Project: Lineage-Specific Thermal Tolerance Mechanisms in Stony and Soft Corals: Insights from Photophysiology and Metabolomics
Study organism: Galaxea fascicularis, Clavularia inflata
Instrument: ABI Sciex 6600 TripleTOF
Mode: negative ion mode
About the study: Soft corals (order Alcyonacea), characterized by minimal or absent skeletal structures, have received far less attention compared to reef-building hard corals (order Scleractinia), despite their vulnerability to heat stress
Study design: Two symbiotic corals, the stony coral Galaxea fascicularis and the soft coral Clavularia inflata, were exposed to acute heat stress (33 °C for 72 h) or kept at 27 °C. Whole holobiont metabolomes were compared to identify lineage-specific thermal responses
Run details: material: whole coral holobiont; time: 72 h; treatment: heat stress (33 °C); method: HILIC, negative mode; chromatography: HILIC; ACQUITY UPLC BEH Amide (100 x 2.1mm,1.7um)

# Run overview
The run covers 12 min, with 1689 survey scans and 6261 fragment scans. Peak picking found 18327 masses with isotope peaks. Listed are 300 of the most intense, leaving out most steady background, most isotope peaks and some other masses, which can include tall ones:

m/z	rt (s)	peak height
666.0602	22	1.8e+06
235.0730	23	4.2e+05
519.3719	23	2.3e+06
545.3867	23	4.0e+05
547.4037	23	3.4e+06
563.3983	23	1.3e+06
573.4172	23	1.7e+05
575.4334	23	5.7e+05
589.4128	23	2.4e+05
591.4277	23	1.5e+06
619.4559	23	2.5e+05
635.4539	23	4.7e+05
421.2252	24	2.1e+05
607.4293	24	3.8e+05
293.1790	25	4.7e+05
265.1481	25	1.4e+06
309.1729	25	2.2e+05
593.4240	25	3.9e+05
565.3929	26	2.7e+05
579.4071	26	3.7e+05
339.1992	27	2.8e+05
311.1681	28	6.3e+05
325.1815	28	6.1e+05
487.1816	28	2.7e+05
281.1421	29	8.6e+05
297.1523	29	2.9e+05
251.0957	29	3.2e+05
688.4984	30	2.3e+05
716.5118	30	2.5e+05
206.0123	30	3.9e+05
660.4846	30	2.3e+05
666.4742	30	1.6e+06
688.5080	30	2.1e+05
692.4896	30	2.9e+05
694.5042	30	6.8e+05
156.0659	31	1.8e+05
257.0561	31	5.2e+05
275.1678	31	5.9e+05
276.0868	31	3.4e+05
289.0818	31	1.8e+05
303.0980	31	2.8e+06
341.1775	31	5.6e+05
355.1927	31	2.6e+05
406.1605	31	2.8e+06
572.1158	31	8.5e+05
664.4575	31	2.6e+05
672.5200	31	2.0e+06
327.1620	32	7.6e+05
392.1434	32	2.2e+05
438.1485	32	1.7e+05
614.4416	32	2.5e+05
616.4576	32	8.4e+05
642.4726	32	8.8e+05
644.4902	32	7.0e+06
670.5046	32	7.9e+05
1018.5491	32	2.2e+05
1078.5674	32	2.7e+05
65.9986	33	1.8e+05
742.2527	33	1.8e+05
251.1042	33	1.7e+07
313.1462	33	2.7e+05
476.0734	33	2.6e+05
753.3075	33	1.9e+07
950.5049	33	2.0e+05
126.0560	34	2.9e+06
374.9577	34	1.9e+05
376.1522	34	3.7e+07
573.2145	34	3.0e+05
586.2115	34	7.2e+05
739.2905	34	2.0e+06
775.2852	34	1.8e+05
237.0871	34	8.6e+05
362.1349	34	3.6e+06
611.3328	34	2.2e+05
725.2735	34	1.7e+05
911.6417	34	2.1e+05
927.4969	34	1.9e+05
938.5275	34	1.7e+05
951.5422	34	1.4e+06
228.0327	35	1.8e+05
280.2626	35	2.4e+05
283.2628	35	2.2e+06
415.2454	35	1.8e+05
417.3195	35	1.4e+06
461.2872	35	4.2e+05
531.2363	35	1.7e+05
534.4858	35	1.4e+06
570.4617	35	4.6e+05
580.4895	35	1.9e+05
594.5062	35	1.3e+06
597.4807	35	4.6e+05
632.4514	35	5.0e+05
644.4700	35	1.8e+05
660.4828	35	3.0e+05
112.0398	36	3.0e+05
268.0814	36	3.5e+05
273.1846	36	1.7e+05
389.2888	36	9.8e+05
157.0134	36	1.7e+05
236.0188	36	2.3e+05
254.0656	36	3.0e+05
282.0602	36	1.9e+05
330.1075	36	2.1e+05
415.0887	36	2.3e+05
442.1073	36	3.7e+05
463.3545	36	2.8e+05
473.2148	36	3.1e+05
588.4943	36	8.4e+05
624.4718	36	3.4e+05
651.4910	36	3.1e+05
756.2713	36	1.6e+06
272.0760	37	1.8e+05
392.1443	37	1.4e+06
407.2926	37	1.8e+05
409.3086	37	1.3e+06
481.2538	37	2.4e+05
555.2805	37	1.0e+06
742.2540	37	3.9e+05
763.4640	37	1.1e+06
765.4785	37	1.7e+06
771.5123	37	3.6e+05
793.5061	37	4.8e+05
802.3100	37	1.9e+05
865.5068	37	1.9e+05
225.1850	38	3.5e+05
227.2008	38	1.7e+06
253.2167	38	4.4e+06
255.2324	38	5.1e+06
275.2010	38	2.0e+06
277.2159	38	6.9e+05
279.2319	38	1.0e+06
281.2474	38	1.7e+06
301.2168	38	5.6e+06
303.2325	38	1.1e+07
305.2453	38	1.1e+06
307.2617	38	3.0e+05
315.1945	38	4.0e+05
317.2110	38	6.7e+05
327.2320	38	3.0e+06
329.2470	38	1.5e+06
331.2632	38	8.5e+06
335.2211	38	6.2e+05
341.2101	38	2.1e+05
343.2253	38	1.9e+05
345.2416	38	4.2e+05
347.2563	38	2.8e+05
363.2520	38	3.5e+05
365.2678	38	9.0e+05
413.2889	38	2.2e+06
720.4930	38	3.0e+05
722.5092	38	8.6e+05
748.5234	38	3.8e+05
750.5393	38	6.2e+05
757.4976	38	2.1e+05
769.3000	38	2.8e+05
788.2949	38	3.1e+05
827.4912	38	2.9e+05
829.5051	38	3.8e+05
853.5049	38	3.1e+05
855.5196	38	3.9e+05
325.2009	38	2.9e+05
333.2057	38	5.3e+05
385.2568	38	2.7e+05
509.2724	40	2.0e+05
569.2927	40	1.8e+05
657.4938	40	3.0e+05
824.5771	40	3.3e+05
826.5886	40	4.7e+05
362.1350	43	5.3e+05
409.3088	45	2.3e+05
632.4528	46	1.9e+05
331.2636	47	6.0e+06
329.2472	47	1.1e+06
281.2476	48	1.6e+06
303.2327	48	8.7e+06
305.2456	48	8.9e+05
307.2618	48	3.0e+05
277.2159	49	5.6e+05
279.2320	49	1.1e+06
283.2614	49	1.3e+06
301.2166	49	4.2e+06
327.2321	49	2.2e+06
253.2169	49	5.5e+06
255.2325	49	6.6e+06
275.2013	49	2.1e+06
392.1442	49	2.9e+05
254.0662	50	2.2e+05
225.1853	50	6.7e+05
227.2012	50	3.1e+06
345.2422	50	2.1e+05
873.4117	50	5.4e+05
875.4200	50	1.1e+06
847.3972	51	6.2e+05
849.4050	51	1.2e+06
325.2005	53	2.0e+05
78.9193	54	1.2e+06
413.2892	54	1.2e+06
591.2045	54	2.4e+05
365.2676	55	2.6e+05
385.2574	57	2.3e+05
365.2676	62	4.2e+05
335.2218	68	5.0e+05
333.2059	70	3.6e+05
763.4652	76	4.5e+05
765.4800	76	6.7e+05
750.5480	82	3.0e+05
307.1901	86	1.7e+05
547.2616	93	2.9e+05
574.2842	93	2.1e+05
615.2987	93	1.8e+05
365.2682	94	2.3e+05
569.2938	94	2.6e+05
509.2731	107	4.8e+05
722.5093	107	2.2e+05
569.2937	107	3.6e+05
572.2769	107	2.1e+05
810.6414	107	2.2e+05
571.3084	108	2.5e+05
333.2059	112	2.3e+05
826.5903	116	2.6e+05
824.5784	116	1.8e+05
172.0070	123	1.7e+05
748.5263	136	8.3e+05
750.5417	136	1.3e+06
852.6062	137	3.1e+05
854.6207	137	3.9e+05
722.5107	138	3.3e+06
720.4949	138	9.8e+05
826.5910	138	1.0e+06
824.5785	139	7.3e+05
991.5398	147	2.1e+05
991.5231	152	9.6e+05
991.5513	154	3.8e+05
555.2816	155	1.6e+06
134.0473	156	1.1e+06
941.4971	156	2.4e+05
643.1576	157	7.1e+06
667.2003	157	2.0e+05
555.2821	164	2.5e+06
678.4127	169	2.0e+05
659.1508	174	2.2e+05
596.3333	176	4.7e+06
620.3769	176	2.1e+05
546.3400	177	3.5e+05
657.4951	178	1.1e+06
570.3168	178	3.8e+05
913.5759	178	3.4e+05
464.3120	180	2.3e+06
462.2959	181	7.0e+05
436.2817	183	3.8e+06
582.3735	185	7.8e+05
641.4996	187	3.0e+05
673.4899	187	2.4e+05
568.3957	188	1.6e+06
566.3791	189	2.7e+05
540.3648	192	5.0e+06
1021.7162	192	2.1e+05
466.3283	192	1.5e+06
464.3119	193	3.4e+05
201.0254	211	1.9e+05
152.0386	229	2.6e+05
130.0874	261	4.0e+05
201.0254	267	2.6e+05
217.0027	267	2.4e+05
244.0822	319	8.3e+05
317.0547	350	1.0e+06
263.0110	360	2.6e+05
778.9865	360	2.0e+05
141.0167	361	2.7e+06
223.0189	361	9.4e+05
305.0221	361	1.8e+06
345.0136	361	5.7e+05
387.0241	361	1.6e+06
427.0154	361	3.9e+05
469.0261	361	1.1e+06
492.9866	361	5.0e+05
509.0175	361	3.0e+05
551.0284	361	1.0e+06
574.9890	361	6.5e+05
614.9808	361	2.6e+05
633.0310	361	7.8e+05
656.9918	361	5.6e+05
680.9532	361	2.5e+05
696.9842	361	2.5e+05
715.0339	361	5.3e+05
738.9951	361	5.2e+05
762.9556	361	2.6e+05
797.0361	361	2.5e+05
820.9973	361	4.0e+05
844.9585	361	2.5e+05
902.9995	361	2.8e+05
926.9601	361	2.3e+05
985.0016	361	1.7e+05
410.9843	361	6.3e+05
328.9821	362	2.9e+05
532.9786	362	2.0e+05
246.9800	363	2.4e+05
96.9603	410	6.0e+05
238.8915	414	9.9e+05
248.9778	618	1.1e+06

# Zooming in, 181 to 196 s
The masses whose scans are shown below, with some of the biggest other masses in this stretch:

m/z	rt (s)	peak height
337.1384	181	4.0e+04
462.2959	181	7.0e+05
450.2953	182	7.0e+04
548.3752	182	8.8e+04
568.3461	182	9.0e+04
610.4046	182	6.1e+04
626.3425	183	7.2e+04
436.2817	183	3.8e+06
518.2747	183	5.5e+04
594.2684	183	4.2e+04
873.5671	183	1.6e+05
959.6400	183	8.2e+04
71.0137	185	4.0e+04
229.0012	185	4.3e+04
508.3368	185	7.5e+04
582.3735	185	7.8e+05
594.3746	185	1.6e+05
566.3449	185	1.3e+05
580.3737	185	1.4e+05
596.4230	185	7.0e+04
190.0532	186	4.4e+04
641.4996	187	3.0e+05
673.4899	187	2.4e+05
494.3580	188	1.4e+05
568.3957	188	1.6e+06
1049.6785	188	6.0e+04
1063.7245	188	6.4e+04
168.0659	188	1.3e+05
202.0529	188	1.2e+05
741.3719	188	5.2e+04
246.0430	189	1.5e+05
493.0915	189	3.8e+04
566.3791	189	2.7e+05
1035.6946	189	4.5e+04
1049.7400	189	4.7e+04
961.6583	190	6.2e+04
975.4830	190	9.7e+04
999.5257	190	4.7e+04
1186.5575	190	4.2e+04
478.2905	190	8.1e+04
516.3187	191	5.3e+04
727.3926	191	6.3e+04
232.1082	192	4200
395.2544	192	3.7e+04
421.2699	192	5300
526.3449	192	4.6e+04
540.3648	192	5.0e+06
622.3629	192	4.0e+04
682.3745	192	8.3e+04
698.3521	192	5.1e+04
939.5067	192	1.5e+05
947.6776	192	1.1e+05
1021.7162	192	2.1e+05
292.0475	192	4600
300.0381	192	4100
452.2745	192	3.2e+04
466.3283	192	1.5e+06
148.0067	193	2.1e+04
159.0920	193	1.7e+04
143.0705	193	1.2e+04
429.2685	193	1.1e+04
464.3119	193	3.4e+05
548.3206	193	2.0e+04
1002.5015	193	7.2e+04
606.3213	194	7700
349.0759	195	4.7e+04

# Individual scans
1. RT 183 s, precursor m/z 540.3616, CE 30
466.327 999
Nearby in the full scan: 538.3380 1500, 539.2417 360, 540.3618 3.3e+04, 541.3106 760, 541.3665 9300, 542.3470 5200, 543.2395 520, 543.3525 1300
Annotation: Best ion formula, uncertain: C26H55NO8P-. This scan alone may not settle the call. (p = 0.73).
Assigned peaks:
466.327 C23H49NO6P-

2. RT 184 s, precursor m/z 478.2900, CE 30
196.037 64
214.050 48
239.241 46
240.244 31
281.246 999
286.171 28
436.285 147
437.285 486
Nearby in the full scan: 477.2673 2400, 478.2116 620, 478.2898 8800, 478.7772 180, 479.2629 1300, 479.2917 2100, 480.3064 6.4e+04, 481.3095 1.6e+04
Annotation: [M-H]- of LPE 18:1, C23H46NO7P (rule-based lipid annotation).
Assigned peaks:
196.037 C5H11NO5P-

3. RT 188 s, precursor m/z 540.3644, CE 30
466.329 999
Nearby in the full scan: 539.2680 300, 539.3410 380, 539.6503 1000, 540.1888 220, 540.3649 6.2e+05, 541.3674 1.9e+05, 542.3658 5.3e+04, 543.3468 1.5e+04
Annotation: Best ion formula, uncertain: C26H55NO8P-. (p = 0.79).
Assigned peaks:
466.329 C23H49NO6P-

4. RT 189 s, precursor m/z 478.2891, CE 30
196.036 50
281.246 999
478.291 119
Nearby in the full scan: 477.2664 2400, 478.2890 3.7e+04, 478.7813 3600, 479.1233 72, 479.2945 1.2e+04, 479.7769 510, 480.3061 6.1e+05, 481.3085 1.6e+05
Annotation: Tentatively the lipid LPE 18:1 (C23H46NO7P, [M-H]-). (p = 0.56).
Assigned peaks:
478.291 precursor
281.246 C18H33O2-

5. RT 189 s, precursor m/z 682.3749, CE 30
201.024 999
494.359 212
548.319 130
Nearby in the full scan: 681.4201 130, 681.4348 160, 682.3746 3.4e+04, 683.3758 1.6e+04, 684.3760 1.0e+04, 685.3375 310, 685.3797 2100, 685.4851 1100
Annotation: Ranked ion formulas (unconfirmed): C35H56NO12-, score 0.13.

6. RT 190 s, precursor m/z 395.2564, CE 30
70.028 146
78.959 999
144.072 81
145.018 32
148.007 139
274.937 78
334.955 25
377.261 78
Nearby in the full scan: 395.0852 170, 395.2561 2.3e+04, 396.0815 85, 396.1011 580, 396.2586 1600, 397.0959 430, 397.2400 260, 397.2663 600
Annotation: Best ion formula, uncertain: C19H40O6P-. This scan alone may not settle the call. (p = 0.71).
Assigned peaks:
78.959 O3P-

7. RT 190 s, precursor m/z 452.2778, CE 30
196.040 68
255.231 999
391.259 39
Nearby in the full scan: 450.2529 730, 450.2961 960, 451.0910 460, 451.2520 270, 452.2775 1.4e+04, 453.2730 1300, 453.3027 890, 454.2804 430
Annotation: Ion formula C21H43NO7P-; adduct and structure open. This scan alone may not settle the call.

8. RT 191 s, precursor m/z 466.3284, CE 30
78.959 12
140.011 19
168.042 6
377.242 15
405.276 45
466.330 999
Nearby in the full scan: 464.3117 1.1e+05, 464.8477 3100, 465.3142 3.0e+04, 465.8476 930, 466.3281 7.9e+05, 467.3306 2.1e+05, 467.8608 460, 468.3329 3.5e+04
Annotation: Elutes with scan 1, whose fragments include this mass, so it may be a piece formed before the scan. Going by this scan only: Tentatively the lipid LPE O-18:0 (C23H50NO6P, [M-H]-). (p = 0.58).
Assigned peaks:
466.330 precursor
405.276 C21H42O5P-
168.042 C4H11NO4P-
140.011 C2H7NO4P-
78.959 O3P-

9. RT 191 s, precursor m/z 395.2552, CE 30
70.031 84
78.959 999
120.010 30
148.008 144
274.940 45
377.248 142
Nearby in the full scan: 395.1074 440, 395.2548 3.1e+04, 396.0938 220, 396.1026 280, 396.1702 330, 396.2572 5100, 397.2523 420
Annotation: Best ion formula, uncertain: C19H40O6P-. This scan alone may not settle the call. (p = 0.71).
Assigned peaks:
78.959 O3P-

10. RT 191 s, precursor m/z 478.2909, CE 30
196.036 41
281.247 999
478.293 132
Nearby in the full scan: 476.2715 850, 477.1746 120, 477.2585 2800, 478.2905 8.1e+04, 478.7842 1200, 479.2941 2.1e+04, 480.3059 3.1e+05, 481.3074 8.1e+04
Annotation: Tentatively the lipid LPE 18:1 (C23H46NO7P, [M-H]-). (p = 0.56).
Assigned peaks:
478.293 precursor
281.247 C18H33O2-

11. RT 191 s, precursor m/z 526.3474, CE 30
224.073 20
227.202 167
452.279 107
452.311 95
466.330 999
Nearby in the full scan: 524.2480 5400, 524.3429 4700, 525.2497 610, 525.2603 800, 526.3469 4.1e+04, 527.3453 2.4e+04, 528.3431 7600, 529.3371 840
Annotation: Tentatively the lipid LPE O-18:0 (C23H50NO6P, [M+CH3COO]-). This ion alone may not settle the call. (p = 0.53).
Assigned peaks:
466.330 C23H49NO6P-
452.311 C22H47NO6P-
452.279 C21H43NO7P-
227.202 C14H27O2-

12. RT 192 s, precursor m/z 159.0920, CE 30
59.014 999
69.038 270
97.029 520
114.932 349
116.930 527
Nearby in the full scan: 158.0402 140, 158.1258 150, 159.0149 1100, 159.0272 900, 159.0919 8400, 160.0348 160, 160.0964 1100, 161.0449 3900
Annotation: Best ion formula, uncertain: C10H11N2-. Much of the strong signal is not assigned to this ion.

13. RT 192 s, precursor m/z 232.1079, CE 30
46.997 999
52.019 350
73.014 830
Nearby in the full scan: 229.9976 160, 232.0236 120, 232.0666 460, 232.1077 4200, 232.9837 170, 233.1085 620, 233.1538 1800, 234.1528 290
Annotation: Best ion formula, uncertain: C12H14N3O2-. Much of the strong signal is not assigned to this ion.

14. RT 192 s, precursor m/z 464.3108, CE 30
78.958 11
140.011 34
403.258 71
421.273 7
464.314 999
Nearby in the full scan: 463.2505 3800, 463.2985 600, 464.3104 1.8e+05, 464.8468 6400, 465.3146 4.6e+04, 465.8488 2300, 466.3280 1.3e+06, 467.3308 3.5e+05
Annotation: Ion formula C23H47NO6P-; adduct and structure open.

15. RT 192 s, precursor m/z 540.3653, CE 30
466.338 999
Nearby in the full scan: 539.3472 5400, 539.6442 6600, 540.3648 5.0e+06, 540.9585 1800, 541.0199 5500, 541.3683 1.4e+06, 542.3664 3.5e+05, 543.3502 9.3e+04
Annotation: Best ion formula, uncertain: C26H55NO8P-.

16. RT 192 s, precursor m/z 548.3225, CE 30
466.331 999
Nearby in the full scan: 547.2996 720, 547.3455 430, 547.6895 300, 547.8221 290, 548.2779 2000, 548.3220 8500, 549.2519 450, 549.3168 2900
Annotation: Ranked ion formulas (unconfirmed): C30H46NO8-, score 0.40.

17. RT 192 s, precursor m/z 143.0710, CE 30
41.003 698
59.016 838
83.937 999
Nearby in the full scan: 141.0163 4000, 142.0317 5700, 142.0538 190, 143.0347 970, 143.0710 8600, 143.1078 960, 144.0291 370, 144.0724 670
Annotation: Ion formula C7H11O3-; adduct and structure open. Much of the strong signal is not assigned to this ion.

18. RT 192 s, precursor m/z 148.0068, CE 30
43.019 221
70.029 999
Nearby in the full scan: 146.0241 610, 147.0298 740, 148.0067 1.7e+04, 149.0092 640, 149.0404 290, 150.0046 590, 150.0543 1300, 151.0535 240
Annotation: C4H6NO3S-; most likely C4H7NO3S as [M-H]-. No structure assigned. (p = 0.87).
Assigned peaks:
70.029 C3H4NO-
43.019 C2H3O-
Candidates for C4H7NO3S [M-H]-, with the chance of each:
2-formamido-3-sulfanylpropanoic acid, O=CNC(CS)C(=O)O, p=13%
2-amino-2-formyl-3-sulfanylpropanoic acid, NC(C=O)(CS)C(=O)O, p=3%
none of these, p=84%

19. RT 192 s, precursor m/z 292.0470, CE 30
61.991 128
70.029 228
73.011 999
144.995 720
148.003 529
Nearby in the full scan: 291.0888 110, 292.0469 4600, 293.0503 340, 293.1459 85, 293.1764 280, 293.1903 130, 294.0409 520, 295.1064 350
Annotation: Best ion formula, uncertain: C10H14NO7S-. This ion alone may not settle the call. (p = 0.86).
Assigned peaks:
73.011 C3H5S-
70.029 C3H4NO-

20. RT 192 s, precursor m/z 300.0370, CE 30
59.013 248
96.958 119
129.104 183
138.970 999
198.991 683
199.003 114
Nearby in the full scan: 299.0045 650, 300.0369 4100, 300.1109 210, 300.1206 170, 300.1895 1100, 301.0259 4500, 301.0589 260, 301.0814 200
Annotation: [M-H]- of C8H15NO9S; best candidate, uncertain: N-Acetylglucosamine 6-sulfate, CC(=O)NC1C(O)OC(COS(=O)(=O)O)C(O)C1O. (p = 0.56). Class: Organooxygen compounds.
Assigned peaks:
198.991 C4H7O7S-
138.970 C2H3O5S-
59.013 C2H3O2-
Candidates for C8H15NO9S [M-H]-, with the chance of each:
N-Acetylglucosamine 6-sulfate, CC(=O)NC1C(O)OC(COS(=O)(=O)O)C(O)C1O, p=56%
N-Acetylgalactosamine 6-sulfate, CC(=O)NC(C=O)C(O)C(O)C(O)COS(=O)(=O)O, p=3%
none of these, p=41%

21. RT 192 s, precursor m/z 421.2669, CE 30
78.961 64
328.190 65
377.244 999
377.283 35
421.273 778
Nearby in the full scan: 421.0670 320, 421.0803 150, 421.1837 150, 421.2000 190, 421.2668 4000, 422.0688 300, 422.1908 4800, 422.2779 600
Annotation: Ranked ion formulas (unconfirmed): C23H37N2O5-, score 0.08.

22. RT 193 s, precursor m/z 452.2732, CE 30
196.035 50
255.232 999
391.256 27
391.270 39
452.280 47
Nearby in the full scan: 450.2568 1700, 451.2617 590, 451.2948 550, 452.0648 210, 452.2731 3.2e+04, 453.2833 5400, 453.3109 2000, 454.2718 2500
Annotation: Probably LPE 16:0, C21H44NO7P, as [M-H]-. (p = 0.77).
Assigned peaks:
452.280 precursor
255.232 C16H31O2-

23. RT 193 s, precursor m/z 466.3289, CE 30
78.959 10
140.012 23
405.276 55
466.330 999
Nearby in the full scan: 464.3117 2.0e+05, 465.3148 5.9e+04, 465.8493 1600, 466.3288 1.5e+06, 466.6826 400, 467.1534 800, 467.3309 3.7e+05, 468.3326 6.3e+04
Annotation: Appears at about the same time as scan 1, which has this ion among its fragments, so it may be a piece formed before the scan. Without that clue: Tentatively the lipid LPE O-18:0 (C23H50NO6P, [M-H]-). (p = 0.67).
Assigned peaks:
466.330 precursor
405.276 C21H42O5P-
140.012 C2H7NO4P-
78.959 O3P-

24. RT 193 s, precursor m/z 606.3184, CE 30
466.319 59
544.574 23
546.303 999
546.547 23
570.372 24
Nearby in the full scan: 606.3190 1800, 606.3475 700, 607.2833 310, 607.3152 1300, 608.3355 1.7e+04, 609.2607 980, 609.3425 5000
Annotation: Ranked ion formulas (unconfirmed): C25H54NO11P2-, score 0.09.

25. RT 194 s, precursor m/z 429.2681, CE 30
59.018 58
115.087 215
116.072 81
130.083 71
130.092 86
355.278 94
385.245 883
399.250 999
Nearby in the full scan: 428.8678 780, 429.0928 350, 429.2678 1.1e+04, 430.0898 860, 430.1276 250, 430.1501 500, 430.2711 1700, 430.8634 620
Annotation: Small ions: 116.072 C5H10NO2-, 115.087 C5H11N2O-.

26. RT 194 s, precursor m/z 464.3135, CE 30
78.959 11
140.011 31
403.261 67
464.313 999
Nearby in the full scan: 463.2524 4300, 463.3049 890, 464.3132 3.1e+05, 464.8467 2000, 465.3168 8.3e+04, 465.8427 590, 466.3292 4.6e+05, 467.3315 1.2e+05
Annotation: Probably LPE O-18:1, C23H48NO6P, as [M-H]-. (p = 0.82).
Assigned peaks:
464.313 precursor
403.261 C21H40O5P-
140.011 C2H7NO4P-
78.959 O3P-

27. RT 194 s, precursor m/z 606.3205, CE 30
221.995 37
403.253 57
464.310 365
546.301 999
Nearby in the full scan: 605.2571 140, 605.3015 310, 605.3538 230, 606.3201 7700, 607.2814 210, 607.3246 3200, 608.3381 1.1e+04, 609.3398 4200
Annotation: Ranked ion formulas (unconfirmed): C39H44NO5-, score 0.30. Mass differences fit C2H4O2 to 546.301.

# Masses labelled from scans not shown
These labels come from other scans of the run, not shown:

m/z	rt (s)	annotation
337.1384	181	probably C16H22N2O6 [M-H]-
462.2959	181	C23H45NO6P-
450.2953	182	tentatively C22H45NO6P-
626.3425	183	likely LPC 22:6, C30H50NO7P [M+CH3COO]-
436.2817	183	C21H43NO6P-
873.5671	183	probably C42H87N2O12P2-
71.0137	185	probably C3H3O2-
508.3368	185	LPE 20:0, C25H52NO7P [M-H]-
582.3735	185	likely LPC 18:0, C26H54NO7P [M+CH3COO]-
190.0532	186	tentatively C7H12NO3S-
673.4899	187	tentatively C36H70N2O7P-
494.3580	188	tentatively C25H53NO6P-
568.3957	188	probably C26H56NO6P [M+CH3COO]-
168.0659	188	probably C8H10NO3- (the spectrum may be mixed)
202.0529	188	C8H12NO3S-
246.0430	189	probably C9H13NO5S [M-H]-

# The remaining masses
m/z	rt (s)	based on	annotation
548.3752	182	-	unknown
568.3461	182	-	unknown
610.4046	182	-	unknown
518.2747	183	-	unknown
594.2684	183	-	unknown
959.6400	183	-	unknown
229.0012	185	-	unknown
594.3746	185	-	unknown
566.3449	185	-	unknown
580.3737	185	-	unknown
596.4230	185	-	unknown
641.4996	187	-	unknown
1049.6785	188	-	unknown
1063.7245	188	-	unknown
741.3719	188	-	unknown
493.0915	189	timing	probably [2M-H]- of the molecule that gives 246.0430 (C9H13NO5S)
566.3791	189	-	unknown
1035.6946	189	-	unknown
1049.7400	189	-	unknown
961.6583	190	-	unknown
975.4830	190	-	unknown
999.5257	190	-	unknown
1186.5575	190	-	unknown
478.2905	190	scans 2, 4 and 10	LPE 18:1, C23H46NO7P [M-H]-
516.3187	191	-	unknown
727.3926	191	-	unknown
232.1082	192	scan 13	tentatively C12H14N3O2- (the spectrum may be mixed)
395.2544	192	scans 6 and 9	tentatively C19H40O6P-
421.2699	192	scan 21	unknown
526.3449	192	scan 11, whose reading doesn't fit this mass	unknown
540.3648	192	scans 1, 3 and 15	tentatively C26H55NO8P-
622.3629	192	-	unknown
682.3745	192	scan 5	unknown
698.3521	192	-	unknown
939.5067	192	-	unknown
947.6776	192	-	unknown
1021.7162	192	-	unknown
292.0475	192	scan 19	tentatively C10H14NO7S-
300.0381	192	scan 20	tentatively N-Acetylglucosamine 6-sulfate, C8H15NO9S [M-H]-
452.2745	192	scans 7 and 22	likely LPE 16:0, C21H44NO7P [M-H]-
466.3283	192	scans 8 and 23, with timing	tentatively LPE O-18:0, C23H50NO6P [M-H]-, though it may just be an in-source fragment of the molecule that gives 540.3648 (tentatively C26H55NO8P-)
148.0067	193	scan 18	probably C4H7NO3S [M-H]-
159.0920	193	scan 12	tentatively C10H11N2- (the spectrum may be mixed)
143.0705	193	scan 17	probably C7H11O3- (the spectrum may be mixed)
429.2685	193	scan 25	unknown
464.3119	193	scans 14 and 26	likely LPE O-18:1, C23H48NO6P [M-H]-
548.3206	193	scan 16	unknown
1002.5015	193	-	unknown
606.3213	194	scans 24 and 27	unknown
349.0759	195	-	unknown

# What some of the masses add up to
- At 189 s, 2 masses probably come from one molecule, C9H13NO5S: 246.0430 [M-H]- and 493.0915 [2M-H]-.